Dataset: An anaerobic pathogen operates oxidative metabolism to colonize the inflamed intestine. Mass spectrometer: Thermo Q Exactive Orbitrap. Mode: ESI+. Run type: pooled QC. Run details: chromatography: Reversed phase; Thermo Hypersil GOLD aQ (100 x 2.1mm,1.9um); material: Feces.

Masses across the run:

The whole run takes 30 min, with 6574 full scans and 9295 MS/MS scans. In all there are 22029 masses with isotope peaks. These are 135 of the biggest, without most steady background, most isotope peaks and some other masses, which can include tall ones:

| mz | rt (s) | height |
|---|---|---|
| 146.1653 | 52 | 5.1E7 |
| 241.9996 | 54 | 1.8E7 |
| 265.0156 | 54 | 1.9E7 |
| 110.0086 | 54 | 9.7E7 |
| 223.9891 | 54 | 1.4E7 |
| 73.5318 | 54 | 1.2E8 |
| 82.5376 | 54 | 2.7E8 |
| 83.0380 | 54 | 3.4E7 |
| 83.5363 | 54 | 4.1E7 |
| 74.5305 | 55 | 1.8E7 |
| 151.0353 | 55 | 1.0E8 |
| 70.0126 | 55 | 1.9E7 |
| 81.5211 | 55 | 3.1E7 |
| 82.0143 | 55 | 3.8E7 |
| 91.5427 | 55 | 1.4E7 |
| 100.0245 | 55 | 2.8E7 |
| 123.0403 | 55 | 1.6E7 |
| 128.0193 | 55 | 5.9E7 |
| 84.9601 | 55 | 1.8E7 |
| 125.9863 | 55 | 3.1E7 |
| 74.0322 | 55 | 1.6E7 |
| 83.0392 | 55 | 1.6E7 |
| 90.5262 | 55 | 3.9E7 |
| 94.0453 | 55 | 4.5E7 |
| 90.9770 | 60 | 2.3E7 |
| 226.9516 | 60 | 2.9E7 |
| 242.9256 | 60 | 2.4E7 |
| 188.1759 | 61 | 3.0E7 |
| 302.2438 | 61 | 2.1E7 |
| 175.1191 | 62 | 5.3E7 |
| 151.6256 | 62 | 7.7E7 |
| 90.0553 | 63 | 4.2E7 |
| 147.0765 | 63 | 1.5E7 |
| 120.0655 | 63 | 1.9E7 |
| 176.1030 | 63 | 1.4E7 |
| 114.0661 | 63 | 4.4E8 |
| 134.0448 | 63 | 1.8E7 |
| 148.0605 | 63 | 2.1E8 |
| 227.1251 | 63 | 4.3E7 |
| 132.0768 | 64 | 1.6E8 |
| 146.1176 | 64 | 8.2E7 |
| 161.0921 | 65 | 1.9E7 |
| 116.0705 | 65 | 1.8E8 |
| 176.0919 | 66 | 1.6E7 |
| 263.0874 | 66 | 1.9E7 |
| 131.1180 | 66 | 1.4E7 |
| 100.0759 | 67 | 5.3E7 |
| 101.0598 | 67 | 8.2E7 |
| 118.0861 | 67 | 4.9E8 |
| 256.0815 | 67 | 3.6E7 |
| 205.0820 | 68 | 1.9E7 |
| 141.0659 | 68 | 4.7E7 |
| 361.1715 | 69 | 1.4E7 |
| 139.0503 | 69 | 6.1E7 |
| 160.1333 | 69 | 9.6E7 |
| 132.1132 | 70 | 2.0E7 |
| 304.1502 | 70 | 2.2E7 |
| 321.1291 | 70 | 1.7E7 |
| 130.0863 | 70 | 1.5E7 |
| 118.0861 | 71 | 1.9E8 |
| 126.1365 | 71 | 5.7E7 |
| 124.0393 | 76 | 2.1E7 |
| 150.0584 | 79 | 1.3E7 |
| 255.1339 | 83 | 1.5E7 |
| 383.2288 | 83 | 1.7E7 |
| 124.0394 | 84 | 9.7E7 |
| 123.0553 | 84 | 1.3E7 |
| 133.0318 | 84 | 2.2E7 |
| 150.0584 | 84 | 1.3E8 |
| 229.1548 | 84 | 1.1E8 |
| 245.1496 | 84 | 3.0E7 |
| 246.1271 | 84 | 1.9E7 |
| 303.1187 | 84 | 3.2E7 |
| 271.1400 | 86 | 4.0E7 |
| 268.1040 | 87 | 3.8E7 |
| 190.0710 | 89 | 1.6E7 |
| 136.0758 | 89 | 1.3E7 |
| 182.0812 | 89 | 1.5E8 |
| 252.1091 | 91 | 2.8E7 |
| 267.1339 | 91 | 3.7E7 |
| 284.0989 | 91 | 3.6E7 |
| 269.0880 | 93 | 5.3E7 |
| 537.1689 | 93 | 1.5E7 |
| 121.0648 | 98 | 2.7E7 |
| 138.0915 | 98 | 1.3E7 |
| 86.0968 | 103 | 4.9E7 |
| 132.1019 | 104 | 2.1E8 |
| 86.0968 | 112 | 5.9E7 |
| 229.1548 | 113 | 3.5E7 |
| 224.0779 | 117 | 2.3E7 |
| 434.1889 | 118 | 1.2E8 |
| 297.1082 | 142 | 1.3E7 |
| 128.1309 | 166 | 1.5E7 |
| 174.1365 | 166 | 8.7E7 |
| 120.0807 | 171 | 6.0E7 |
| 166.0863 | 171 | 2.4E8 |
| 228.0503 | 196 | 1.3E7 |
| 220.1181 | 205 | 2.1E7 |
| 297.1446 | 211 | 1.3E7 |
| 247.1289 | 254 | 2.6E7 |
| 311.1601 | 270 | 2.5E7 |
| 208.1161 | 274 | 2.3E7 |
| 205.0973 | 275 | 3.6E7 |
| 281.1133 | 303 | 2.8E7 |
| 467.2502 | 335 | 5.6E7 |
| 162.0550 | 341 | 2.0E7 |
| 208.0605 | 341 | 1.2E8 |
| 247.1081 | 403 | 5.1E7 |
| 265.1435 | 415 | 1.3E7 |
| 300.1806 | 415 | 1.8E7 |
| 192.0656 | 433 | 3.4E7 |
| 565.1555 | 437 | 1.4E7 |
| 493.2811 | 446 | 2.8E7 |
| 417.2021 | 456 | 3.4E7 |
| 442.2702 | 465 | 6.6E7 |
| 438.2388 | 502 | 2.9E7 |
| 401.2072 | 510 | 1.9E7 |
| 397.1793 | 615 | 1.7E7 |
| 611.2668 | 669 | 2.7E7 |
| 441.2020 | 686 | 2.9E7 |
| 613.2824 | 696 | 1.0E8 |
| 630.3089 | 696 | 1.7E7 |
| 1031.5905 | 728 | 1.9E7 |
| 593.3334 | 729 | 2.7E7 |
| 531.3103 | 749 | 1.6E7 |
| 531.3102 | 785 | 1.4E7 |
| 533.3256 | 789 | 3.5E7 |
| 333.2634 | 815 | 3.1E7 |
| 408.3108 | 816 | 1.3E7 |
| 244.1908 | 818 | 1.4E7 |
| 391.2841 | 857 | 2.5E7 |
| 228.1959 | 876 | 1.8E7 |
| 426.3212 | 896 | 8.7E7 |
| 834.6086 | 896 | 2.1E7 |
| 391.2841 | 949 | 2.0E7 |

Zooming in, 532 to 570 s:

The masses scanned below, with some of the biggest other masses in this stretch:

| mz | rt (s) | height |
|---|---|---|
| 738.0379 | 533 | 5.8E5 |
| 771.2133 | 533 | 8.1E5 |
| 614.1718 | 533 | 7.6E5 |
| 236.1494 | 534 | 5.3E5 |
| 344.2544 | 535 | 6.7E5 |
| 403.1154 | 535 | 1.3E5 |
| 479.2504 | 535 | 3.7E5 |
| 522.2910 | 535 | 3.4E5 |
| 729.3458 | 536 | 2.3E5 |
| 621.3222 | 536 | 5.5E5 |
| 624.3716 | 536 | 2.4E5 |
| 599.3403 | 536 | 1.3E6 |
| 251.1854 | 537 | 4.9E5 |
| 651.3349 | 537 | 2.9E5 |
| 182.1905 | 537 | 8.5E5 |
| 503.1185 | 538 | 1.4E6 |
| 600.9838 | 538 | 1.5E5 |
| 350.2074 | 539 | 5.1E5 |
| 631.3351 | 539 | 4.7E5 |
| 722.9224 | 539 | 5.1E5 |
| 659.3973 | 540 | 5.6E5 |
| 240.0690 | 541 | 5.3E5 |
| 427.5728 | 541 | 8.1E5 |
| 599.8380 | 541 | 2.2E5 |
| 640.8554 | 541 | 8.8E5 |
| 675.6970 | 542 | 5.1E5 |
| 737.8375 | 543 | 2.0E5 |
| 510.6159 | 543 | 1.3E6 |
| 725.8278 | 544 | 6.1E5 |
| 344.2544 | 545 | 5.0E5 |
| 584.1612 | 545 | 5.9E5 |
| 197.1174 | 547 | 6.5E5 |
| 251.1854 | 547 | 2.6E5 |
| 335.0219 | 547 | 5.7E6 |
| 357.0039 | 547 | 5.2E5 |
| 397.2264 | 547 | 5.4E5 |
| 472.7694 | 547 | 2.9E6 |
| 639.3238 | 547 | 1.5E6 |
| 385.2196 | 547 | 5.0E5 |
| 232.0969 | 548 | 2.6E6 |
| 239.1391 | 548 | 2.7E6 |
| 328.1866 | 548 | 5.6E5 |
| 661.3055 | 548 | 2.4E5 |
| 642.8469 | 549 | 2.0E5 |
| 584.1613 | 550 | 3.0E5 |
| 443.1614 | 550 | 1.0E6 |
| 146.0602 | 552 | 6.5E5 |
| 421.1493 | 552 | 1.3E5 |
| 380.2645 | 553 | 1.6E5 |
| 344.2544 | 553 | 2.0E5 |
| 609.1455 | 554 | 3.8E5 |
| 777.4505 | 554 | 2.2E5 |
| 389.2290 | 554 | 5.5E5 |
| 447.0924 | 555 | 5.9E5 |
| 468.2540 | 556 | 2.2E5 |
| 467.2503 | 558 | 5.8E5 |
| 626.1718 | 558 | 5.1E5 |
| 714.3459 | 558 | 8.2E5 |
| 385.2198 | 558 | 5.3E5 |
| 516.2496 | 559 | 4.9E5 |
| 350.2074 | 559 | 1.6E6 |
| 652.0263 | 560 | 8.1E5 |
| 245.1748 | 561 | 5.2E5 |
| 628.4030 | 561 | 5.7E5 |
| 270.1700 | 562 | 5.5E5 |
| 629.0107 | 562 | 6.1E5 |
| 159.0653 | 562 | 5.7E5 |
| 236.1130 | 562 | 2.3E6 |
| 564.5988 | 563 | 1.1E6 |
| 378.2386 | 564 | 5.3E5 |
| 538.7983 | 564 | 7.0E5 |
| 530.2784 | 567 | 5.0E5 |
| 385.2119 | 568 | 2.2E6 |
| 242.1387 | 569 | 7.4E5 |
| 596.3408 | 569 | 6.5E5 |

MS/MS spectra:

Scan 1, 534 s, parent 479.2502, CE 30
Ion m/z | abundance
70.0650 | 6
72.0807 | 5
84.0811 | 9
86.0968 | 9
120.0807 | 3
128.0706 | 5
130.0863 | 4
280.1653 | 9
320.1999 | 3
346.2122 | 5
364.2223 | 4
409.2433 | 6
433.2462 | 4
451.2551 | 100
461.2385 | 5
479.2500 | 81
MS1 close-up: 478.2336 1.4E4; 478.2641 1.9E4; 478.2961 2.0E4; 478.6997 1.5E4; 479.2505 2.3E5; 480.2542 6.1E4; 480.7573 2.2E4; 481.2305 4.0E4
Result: Neutral losses: CO to 451.2551. Best ion formula, uncertain: C23H35N4O7+. The call may need more than this one scan. Estimated probability 0.54.

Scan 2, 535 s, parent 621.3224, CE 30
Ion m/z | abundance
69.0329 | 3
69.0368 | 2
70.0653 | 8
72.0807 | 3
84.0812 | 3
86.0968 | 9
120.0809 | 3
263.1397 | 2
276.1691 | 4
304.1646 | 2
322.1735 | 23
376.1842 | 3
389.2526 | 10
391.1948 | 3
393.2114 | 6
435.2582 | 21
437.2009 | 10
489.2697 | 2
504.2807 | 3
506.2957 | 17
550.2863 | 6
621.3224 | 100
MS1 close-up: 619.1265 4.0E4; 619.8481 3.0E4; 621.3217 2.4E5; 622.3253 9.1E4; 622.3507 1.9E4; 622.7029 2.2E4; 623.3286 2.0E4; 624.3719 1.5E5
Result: C27H46N6NaO9+; most likely C27H46N6O9 as [M+Na]+. No structure assigned. Estimated probability 0.87. Class: Polypeptides.

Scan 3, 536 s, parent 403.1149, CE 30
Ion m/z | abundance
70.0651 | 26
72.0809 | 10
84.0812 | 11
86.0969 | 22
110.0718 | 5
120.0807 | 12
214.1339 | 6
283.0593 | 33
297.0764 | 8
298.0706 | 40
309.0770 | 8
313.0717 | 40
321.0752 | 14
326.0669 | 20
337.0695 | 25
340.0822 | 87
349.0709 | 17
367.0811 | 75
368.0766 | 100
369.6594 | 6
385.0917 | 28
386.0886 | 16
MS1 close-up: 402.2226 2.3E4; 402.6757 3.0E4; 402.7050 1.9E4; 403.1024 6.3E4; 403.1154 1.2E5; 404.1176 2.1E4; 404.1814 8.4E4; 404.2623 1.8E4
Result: By mass alone: 120.0807 C8H10N+, 86.0969 C5H12N+, 84.0812 C5H10N+, 72.0809 C4H10N+, 70.0651 C4H8N+. Often a marker: 86.0969 (leucine or isoleucine immonium), 70.0651 (proline immonium); isomers are possible. No formula scored well. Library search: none. The spectrum may be mixed.

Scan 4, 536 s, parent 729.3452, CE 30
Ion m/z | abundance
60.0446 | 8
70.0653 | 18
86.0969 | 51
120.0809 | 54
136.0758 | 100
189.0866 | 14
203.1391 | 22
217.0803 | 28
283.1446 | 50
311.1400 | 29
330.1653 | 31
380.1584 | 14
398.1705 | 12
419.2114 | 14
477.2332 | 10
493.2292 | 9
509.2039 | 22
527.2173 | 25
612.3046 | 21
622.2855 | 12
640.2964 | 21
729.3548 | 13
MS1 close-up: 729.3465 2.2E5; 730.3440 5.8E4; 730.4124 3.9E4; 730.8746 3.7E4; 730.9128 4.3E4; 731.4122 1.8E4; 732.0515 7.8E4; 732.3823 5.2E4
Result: C35H49N6O11+; most likely C35H48N6O11 as [M+H]+. No structure assigned. Estimated probability 0.87.

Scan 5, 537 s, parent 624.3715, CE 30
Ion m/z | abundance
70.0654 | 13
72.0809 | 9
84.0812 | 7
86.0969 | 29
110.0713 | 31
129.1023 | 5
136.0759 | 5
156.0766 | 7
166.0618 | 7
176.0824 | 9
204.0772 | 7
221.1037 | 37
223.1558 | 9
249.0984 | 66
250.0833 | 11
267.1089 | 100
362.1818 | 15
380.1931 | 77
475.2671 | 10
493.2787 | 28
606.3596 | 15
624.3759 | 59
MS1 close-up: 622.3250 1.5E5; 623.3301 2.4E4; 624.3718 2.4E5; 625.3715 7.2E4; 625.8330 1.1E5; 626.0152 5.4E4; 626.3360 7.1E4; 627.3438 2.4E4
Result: By mass alone: 110.0713 C5H8N3+, 86.0969 C5H12N+, 84.0812 C5H10N+, 72.0809 C4H10N+, 70.0654 C4H8N+. Often a marker: 110.0713 (histidine immonium), 86.0969 (leucine or isoleucine immonium); isomers are possible. No formula scored well. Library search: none.

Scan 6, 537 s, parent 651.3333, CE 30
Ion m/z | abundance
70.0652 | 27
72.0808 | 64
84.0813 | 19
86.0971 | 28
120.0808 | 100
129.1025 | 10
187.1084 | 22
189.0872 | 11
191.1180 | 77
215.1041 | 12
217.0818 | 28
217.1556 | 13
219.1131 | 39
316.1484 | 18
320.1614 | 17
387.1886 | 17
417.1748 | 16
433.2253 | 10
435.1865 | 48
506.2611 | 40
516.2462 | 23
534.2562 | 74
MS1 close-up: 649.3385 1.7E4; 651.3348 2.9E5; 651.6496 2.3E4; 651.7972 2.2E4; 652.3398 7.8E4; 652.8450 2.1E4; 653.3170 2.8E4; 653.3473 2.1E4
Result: By mass alone: 129.1025 C6H13N2O+, 120.0808 C8H10N+, 84.0813 C5H10N+, 72.0808 C4H10N+, 70.0652 C4H8N+. Often a marker: 120.0808 (phenylalanine immonium), 84.0813 (lysine or pipecolate immonium), 70.0652 (proline immonium); isomers are possible. Candidate ion formulas, none certain: C29H51N2O14+, score 0.70. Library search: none.

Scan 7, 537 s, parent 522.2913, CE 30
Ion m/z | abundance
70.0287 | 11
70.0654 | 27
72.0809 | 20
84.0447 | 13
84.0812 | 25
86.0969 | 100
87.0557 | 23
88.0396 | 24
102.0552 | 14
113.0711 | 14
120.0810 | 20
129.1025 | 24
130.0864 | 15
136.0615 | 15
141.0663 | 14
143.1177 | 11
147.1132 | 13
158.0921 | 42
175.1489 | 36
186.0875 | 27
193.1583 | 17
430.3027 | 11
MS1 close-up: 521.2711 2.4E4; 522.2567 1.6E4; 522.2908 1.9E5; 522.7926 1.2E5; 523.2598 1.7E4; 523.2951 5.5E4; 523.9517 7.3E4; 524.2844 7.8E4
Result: By mass alone: 158.0921 C6H12N3O2+, 129.1025 C6H13N2O+, 86.0969 C5H12N+, 84.0812 C5H10N+, 70.0654 C4H8N+. Often a marker: 86.0969 (leucine or isoleucine immonium), 84.0812 (lysine or pipecolate immonium), 70.0654 (proline immonium); isomers are possible. No formula scored well. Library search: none.

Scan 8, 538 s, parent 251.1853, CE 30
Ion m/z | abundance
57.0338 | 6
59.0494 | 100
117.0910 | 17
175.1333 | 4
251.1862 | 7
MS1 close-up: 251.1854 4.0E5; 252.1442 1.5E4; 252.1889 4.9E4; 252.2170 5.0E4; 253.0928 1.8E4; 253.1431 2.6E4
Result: Tentatively Tetrapropylene glycol, CC(O)COC(C)COC(C)COC(C)CO (C12H26O5, [M+H]+). Estimated probability 0.54. Class: Organooxygen compounds.
Structure candidates for C12H26O5 [M+H]+, most likely first: Tetrapropylene glycol, CC(O)COC(C)COC(C)COC(C)CO (0.54) | CC(O)COCC(C)OC(C)COCC(C)O (0.07) | 1-[2-[2-(2-hydroxypropoxy)propoxy]propoxy]propan-2-ol, CC(O)COCC(C)OCC(C)OCC(C)O (0.06) | 3-[3-[3-(3-hydroxypropoxy)propoxy]propoxy]propan-1-ol, OCCCOCCCOCCCOCCCO (0.04) | none of these (0.29)

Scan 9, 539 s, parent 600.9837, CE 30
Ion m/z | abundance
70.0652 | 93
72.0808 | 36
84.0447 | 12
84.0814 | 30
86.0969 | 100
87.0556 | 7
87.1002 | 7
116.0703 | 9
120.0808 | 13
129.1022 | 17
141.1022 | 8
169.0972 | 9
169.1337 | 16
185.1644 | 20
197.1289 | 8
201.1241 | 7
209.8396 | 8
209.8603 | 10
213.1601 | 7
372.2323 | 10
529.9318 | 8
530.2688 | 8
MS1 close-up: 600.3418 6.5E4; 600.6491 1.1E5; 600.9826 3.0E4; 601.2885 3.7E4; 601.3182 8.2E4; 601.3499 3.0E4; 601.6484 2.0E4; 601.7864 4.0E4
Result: By mass alone: 129.1022 C6H13N2O+, 86.0969 C5H12N+, 84.0814 C5H10N+, 72.0808 C4H10N+, 70.0652 C4H8N+. Often a marker: 86.0969 (leucine or isoleucine immonium), 84.0814 (lysine or pipecolate immonium), 70.0652 (proline immonium); isomers are possible. No formula scored well. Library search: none. The spectrum may be mixed.

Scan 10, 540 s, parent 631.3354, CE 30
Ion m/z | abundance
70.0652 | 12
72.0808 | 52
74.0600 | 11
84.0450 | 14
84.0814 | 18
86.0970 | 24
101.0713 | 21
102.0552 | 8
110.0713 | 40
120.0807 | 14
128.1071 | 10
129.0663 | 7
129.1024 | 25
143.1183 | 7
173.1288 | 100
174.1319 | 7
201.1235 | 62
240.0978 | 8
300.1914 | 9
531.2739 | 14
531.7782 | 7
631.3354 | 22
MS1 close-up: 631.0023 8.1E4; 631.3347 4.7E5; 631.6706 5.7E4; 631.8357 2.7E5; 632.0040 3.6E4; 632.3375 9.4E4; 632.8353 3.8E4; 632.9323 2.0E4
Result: By mass alone: 173.1288 C8H17N2O2+, 129.1024 C6H13N2O+, 110.0713 C5H8N3+, 86.0970 C5H12N+, 72.0808 C4H10N+. Often a marker: 110.0713 (histidine immonium), 86.0970 (leucine or isoleucine immonium); isomers are possible. No formula scored well. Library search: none.

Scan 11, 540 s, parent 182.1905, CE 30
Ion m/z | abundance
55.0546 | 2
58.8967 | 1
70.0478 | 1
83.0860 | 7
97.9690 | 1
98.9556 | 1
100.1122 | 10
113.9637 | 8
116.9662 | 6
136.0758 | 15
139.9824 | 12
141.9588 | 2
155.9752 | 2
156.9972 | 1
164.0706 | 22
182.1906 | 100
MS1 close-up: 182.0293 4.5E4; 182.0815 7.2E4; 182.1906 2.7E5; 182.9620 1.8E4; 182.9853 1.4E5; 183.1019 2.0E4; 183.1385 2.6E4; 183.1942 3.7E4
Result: Ion formula C12H24N+; adduct and structure open.

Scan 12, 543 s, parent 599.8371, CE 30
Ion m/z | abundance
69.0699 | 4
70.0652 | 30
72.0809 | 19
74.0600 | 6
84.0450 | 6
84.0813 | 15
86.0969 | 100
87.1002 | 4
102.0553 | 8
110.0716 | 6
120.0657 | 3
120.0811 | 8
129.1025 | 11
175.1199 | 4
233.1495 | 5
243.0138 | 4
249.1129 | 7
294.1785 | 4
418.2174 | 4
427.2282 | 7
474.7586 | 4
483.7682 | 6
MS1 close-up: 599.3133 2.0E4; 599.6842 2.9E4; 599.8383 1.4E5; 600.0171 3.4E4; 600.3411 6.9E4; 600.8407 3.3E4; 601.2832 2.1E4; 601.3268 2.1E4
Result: By mass alone: 129.1025 C6H13N2O+, 86.0969 C5H12N+, 84.0813 C5H10N+, 72.0809 C4H10N+, 70.0652 C4H8N+. Often a marker: 86.0969 (leucine or isoleucine immonium), 84.0813 (lysine or pipecolate immonium), 70.0652 (proline immonium); isomers are possible. No formula scored well. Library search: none. The spectrum may be mixed.

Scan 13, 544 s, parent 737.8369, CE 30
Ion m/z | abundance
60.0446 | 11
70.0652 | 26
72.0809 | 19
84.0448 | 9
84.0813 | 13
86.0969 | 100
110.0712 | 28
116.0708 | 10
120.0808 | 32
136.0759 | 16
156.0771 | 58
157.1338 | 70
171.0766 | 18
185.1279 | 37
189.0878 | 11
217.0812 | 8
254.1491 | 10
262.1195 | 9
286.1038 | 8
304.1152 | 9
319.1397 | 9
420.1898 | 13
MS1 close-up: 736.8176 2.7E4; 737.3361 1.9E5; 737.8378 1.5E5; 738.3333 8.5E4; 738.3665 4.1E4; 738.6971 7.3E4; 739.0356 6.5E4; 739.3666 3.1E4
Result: By mass alone: 157.1338 C8H17N2O+, 156.0771 C6H10N3O2+, 120.0808 C8H10N+, 110.0712 C5H8N3+, 86.0969 C5H12N+. Often a marker: 120.0808 (phenylalanine immonium), 110.0712 (histidine immonium), 86.0969 (leucine or isoleucine immonium); isomers are possible. No formula scored well. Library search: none. The spectrum may be mixed.

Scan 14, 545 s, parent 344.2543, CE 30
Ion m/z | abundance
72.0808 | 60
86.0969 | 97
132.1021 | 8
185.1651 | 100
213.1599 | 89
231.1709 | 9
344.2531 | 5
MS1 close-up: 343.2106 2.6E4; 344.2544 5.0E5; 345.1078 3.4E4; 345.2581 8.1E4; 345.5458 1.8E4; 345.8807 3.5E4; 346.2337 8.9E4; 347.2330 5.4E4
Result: C17H34N3O4+; most likely C17H33N3O4 as [M+H]+. No structure assigned. Estimated probability 0.98. Class: Polypeptides.
Structure candidates for C17H33N3O4 [M+H]+, most likely first: Val-Ile-Ile, CCC(C)C(NC(=O)C(NC(=O)C(N)C(C)C)C(C)CC)C(=O)O (0.06) | Val-Ile-Leu, CCC(C)C(NC(=O)C(N)C(C)C)C(=O)NC(CC(C)C)C(=O)O (0.04) | Val-Leu-Ile, CCC(C)C(NC(=O)C(CC(C)C)NC(=O)C(N)C(C)C)C(=O)O (0.03) | none of these (0.87)

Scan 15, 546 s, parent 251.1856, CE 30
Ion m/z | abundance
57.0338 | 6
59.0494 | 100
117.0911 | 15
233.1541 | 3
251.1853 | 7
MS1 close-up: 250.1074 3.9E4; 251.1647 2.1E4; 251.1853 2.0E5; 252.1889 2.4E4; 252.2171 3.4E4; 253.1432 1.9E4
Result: Tentatively Tetrapropylene glycol, CC(O)COC(C)COC(C)COC(C)CO (C12H26O5, [M+H]+). Estimated probability 0.53. Class: Organooxygen compounds.
Structure candidates for C12H26O5 [M+H]+, most likely first: Tetrapropylene glycol, CC(O)COC(C)COC(C)COC(C)CO (0.53) | CC(O)COCC(C)OC(C)COCC(C)O (0.07) | 1-[2-[2-(2-hydroxypropoxy)propoxy]propoxy]propan-2-ol, CC(O)COCC(C)OCC(C)OCC(C)O (0.06) | 3-[3-[3-(3-hydroxypropoxy)propoxy]propoxy]propan-1-ol, OCCCOCCCOCCCOCCCO (0.04) | none of these (0.30)

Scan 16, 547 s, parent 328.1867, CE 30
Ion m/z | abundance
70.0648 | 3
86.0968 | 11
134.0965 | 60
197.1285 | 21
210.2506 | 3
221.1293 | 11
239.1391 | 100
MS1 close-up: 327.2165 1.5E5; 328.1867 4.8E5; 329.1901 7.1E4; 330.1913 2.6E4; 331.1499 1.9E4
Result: Best ion formula, uncertain: C15H26N3O5+. The call may need more than this one scan. Estimated probability 0.75.
Structure candidates for C15H25N3O5 [M+H]+, most likely first: CC(C)C(NC(=O)C1CC(O)CN1C(=O)C1CCCN1)C(=O)O (in silico) (0.14) | none of these (0.86)

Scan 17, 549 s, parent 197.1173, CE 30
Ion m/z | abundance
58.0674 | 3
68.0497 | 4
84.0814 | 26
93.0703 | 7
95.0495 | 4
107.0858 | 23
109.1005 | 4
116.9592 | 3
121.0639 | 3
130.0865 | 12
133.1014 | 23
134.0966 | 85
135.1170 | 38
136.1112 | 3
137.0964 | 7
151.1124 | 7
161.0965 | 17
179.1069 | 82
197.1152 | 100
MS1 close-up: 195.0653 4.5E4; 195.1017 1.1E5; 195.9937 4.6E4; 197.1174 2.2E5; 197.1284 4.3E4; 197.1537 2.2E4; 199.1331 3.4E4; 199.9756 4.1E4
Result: Neutral losses: H2O to 179.1069, 2 H2O to 161.0965, CH2O2 + H2O to 133.1014. By mass alone: 135.1170 C10H15+, 134.0966 C9H12N+, 133.1014 C10H13+, 130.0865 C6H12NO2+, 107.0858 C8H11+. No formula scored well. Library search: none.

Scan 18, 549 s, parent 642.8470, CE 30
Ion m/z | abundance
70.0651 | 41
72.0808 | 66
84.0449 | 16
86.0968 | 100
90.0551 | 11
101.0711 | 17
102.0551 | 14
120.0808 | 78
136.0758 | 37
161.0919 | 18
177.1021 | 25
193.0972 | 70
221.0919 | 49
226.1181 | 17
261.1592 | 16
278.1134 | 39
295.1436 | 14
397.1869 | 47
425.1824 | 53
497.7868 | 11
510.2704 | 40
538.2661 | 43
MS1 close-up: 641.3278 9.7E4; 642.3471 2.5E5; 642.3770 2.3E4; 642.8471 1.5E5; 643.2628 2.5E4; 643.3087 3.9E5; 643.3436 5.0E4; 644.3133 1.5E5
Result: By mass alone: 136.0758 C8H10NO+, 120.0808 C8H10N+, 86.0968 C5H12N+, 72.0808 C4H10N+, 70.0651 C4H8N+. Often a marker: 136.0758 (tyrosine immonium), 120.0808 (phenylalanine immonium), 86.0968 (leucine or isoleucine immonium); isomers are possible. No formula scored well. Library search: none. The spectrum may be mixed.

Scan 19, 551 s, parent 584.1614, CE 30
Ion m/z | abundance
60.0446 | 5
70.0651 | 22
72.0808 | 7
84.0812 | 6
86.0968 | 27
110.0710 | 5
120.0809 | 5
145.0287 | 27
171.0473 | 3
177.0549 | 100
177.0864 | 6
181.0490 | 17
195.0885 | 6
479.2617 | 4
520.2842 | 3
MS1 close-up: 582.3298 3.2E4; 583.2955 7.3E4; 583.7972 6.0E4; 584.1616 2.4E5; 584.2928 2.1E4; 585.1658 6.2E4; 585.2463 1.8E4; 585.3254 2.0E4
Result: Best ion formula, uncertain: C25H30NO15+. Estimated probability 0.87.

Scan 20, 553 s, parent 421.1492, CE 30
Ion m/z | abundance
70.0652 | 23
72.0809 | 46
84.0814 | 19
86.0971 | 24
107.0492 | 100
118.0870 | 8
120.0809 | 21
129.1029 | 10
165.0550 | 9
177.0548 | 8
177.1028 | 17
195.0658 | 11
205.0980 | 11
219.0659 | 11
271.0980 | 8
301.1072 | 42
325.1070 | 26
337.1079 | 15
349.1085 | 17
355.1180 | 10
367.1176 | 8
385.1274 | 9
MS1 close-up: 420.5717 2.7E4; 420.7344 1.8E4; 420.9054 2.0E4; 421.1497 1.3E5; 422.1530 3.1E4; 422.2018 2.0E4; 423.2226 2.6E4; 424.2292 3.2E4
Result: By mass alone: 120.0809 C8H10N+, 107.0492 C7H7O+, 72.0809 C4H10N+, 70.0652 C4H8N+. Often a marker: 120.0809 (phenylalanine immonium), 70.0652 (proline immonium); isomers are possible. No formula scored well. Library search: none.

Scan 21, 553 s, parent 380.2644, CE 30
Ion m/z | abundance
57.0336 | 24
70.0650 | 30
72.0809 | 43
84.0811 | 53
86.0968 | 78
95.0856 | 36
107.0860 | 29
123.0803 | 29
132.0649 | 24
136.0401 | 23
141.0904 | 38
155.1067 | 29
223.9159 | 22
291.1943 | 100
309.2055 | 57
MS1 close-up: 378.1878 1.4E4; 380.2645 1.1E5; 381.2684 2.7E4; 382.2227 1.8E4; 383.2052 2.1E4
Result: Best ion formula, uncertain: C18H38NO7+. This scan alone may not settle the call. Estimated probability 0.76.

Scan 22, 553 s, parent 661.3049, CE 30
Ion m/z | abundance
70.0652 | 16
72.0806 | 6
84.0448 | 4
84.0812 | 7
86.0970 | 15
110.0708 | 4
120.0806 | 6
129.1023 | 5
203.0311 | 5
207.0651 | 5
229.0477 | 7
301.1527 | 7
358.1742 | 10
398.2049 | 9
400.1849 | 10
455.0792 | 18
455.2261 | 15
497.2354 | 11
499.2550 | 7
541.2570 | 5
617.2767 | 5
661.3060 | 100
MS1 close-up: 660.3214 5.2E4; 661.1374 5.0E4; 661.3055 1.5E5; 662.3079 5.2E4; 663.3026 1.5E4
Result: C30H46N4NaO11+; most likely C30H46N4O11 as [M+Na]+. No structure assigned. This scan alone may not settle the call. Estimated probability 0.85.
Structure candidates for C30H46N4O11 [M+Na]+, most likely first: CC(C)CC(NC(=O)C(NCC(=O)C(O)C(O)C(O)CO)C(C)O)C(=O)NC(Cc1ccccc1)C(=O)N1CCCC1C(=O)O (in silico) (0.08) | CC(C)CC(NC(=O)C1CCCN1C(=O)C(NCC(=O)C(O)C(O)C(O)CO)C(C)O)C(=O)NC(Cc1ccccc1)C(=O)O (in silico) (0.06) | none of these (0.86)

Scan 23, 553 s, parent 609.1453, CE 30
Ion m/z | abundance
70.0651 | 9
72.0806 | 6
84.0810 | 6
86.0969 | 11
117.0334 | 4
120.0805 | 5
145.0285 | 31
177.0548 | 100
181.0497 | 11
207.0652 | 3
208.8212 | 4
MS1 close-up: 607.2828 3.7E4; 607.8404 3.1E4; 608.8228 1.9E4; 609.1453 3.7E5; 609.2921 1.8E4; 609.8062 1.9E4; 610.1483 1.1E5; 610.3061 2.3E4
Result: By mass alone: 86.0969 C5H12N+, 84.0810 C5H10N+, 72.0806 C4H10N+, 70.0651 C4H8N+. No formula scored well. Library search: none.

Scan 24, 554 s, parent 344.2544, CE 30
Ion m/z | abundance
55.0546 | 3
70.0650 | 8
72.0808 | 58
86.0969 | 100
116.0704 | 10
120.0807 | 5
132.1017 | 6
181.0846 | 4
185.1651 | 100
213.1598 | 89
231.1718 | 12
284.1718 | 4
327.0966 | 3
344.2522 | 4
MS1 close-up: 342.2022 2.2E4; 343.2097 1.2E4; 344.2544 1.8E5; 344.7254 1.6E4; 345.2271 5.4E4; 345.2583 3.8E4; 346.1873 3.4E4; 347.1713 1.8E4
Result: C17H34N3O4+; most likely C17H33N3O4 as [M+H]+. No structure assigned. Estimated probability 0.97. Class: Polypeptides.
Structure candidates for C17H33N3O4 [M+H]+, most likely first: Val-Ile-Ile, CCC(C)C(NC(=O)C(NC(=O)C(N)C(C)C)C(C)CC)C(=O)O (0.06) | Val-Ile-Leu, CCC(C)C(NC(=O)C(N)C(C)C)C(=O)NC(CC(C)C)C(=O)O (0.04) | Val-Leu-Ile, CCC(C)C(NC(=O)C(CC(C)C)NC(=O)C(N)C(C)C)C(=O)O (0.03) | none of these (0.87)

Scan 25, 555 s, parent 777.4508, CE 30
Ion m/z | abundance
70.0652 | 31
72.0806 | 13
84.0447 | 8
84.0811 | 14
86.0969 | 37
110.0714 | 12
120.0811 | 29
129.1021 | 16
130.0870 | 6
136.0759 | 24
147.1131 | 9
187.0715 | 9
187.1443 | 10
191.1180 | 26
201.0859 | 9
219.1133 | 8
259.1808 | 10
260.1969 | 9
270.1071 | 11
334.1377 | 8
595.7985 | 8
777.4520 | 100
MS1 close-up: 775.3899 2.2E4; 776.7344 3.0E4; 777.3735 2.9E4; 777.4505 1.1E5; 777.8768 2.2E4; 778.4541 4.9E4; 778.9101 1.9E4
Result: By mass alone: 136.0759 C8H10NO+, 129.1021 C6H13N2O+, 120.0811 C8H10N+, 86.0969 C5H12N+, 70.0652 C4H8N+. Often a marker: 136.0759 (tyrosine immonium), 120.0811 (phenylalanine immonium), 86.0969 (leucine or isoleucine immonium); isomers are possible. No formula scored well. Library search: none.

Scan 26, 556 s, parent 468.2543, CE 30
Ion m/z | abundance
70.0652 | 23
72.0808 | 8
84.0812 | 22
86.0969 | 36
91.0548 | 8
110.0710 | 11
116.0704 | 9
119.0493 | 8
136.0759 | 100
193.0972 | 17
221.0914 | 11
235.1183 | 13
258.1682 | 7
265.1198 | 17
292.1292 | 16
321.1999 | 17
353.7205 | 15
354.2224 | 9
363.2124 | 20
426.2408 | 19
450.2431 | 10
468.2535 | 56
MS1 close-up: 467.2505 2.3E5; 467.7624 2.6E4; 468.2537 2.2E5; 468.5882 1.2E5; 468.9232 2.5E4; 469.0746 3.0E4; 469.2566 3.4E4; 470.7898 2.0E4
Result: Neutral losses: H2O to 450.2431. Best ion formula, uncertain: C22H35N4O7+. What was isolated is the M+1 isotope of that ion. Estimated probability 0.70.

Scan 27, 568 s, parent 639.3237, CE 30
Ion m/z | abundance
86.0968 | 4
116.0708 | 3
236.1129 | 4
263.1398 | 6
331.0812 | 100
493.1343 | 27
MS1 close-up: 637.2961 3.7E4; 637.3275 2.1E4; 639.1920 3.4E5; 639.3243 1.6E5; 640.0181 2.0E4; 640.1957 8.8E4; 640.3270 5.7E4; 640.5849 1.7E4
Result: This mass peaks at the same time as that of scan 22, and the two masses fit one molecule, C30H46N4O11, as [M+Na]+ there and [M+H]+ here. That would make the ion C30H47N4O11+.
Structure candidates for C30H46N4O11 [M+H]+, most likely first: CCC(C)C(NC(=O)C(NCC(=O)C(O)C(O)C(O)CO)C(C)O)C(=O)NC(Cc1ccccc1)C(=O)N1CCCC1C(=O)O (in silico) (0.09) | CC(C)CC(NC(=O)C(NCC(=O)C(O)C(O)C(O)CO)C(C)O)C(=O)NC(Cc1ccccc1)C(=O)N1CCCC1C(=O)O (in silico) (0.07) | none of these (0.84)

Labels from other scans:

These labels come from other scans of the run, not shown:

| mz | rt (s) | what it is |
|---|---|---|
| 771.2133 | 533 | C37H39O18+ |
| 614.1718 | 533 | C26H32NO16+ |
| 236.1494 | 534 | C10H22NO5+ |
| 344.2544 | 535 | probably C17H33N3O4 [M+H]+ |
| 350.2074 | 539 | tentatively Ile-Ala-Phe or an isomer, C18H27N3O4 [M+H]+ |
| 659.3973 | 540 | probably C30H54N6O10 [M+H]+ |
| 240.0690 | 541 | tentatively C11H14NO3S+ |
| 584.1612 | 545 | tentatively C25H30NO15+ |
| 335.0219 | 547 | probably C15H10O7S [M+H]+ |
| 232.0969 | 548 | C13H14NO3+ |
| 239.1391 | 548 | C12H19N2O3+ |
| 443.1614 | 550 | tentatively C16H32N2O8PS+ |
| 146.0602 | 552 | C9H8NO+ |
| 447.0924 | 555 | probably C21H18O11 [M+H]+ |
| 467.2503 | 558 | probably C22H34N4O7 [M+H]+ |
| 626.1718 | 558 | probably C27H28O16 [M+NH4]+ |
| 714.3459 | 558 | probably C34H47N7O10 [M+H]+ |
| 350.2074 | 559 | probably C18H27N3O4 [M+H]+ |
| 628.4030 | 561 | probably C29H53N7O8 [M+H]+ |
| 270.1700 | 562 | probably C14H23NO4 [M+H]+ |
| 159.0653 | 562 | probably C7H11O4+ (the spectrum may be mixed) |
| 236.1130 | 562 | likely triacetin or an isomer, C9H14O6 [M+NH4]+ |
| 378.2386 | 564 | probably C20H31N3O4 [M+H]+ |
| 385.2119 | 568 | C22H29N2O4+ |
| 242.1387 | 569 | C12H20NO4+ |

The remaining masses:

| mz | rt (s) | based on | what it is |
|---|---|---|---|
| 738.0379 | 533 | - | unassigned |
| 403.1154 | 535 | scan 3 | unassigned |
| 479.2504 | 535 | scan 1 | tentatively C23H35N4O7+ |
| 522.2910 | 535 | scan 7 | unassigned |
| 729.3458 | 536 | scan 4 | probably C35H48N6O11 [M+H]+ |
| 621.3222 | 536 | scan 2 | probably C27H46N6O9 [M+Na]+ |
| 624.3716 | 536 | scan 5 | unassigned |
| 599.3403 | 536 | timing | probably [M+H]+ of the molecule that gives 621.3222 (C27H46N6O9) |
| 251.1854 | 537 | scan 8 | tentatively Tetrapropylene glycol, C12H26O5 [M+H]+, usually a lab contaminant |
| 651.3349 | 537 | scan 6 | unassigned |
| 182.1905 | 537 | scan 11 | probably C12H24N+ |
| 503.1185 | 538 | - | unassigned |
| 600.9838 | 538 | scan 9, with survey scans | probably an isotope peak of 600.6493 |
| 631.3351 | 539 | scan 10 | unassigned |
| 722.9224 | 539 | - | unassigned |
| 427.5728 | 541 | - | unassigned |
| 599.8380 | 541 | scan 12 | unassigned |
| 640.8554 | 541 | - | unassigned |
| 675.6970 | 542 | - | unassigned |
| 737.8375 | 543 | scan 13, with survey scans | probably an isotope peak of 737.3358 |
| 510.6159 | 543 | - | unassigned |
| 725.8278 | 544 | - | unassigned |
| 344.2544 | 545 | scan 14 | probably C17H33N3O4 [M+H]+ |
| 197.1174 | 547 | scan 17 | unassigned |
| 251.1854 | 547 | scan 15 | tentatively Tetrapropylene glycol, C12H26O5 [M+H]+, usually a lab contaminant |
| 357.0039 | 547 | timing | probably [M+Na]+ of the molecule that gives 335.0219 (C15H10O7S) |
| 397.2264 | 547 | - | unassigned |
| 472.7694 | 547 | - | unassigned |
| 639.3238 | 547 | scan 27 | probably C30H46N4O11 [M+H]+ (the spectrum may be mixed) |
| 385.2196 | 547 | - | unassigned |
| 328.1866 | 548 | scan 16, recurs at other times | tentatively C15H26N3O5+ (perhaps background, or a peak's tail) |
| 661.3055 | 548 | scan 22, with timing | probably [M+Na]+ of the molecule that gives 639.3238 (C30H46N4O11) |
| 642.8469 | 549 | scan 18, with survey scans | probably an isotope peak of 642.3466 |
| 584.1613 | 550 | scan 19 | tentatively C25H30NO15+ |
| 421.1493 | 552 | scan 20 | unassigned |
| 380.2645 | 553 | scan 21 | tentatively C18H38NO7+ |
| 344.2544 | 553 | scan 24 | probably C17H33N3O4 [M+H]+ |
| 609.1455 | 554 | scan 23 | unassigned |
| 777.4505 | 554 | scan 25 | unassigned |
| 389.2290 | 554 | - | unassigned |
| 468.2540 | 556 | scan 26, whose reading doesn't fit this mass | unassigned |
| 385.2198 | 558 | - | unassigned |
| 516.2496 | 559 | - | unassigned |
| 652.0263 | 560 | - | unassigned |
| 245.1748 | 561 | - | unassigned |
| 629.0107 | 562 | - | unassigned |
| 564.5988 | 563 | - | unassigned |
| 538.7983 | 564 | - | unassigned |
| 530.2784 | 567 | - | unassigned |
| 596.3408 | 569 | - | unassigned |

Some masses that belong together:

- At 536 s, 2 masses probably come from one molecule, C27H46N6O9: 621.3222 [M+Na]+ and 599.3403 [M+H]+.
- At 547 s, 2 masses probably come from one molecule, C15H10O7S: 335.0219 [M+H]+ and 357.0039 [M+Na]+.
- At 547 s, 2 masses probably come from one molecule, C30H46N4O11: 639.3238 [M+H]+ and 661.3055 [M+Na]+.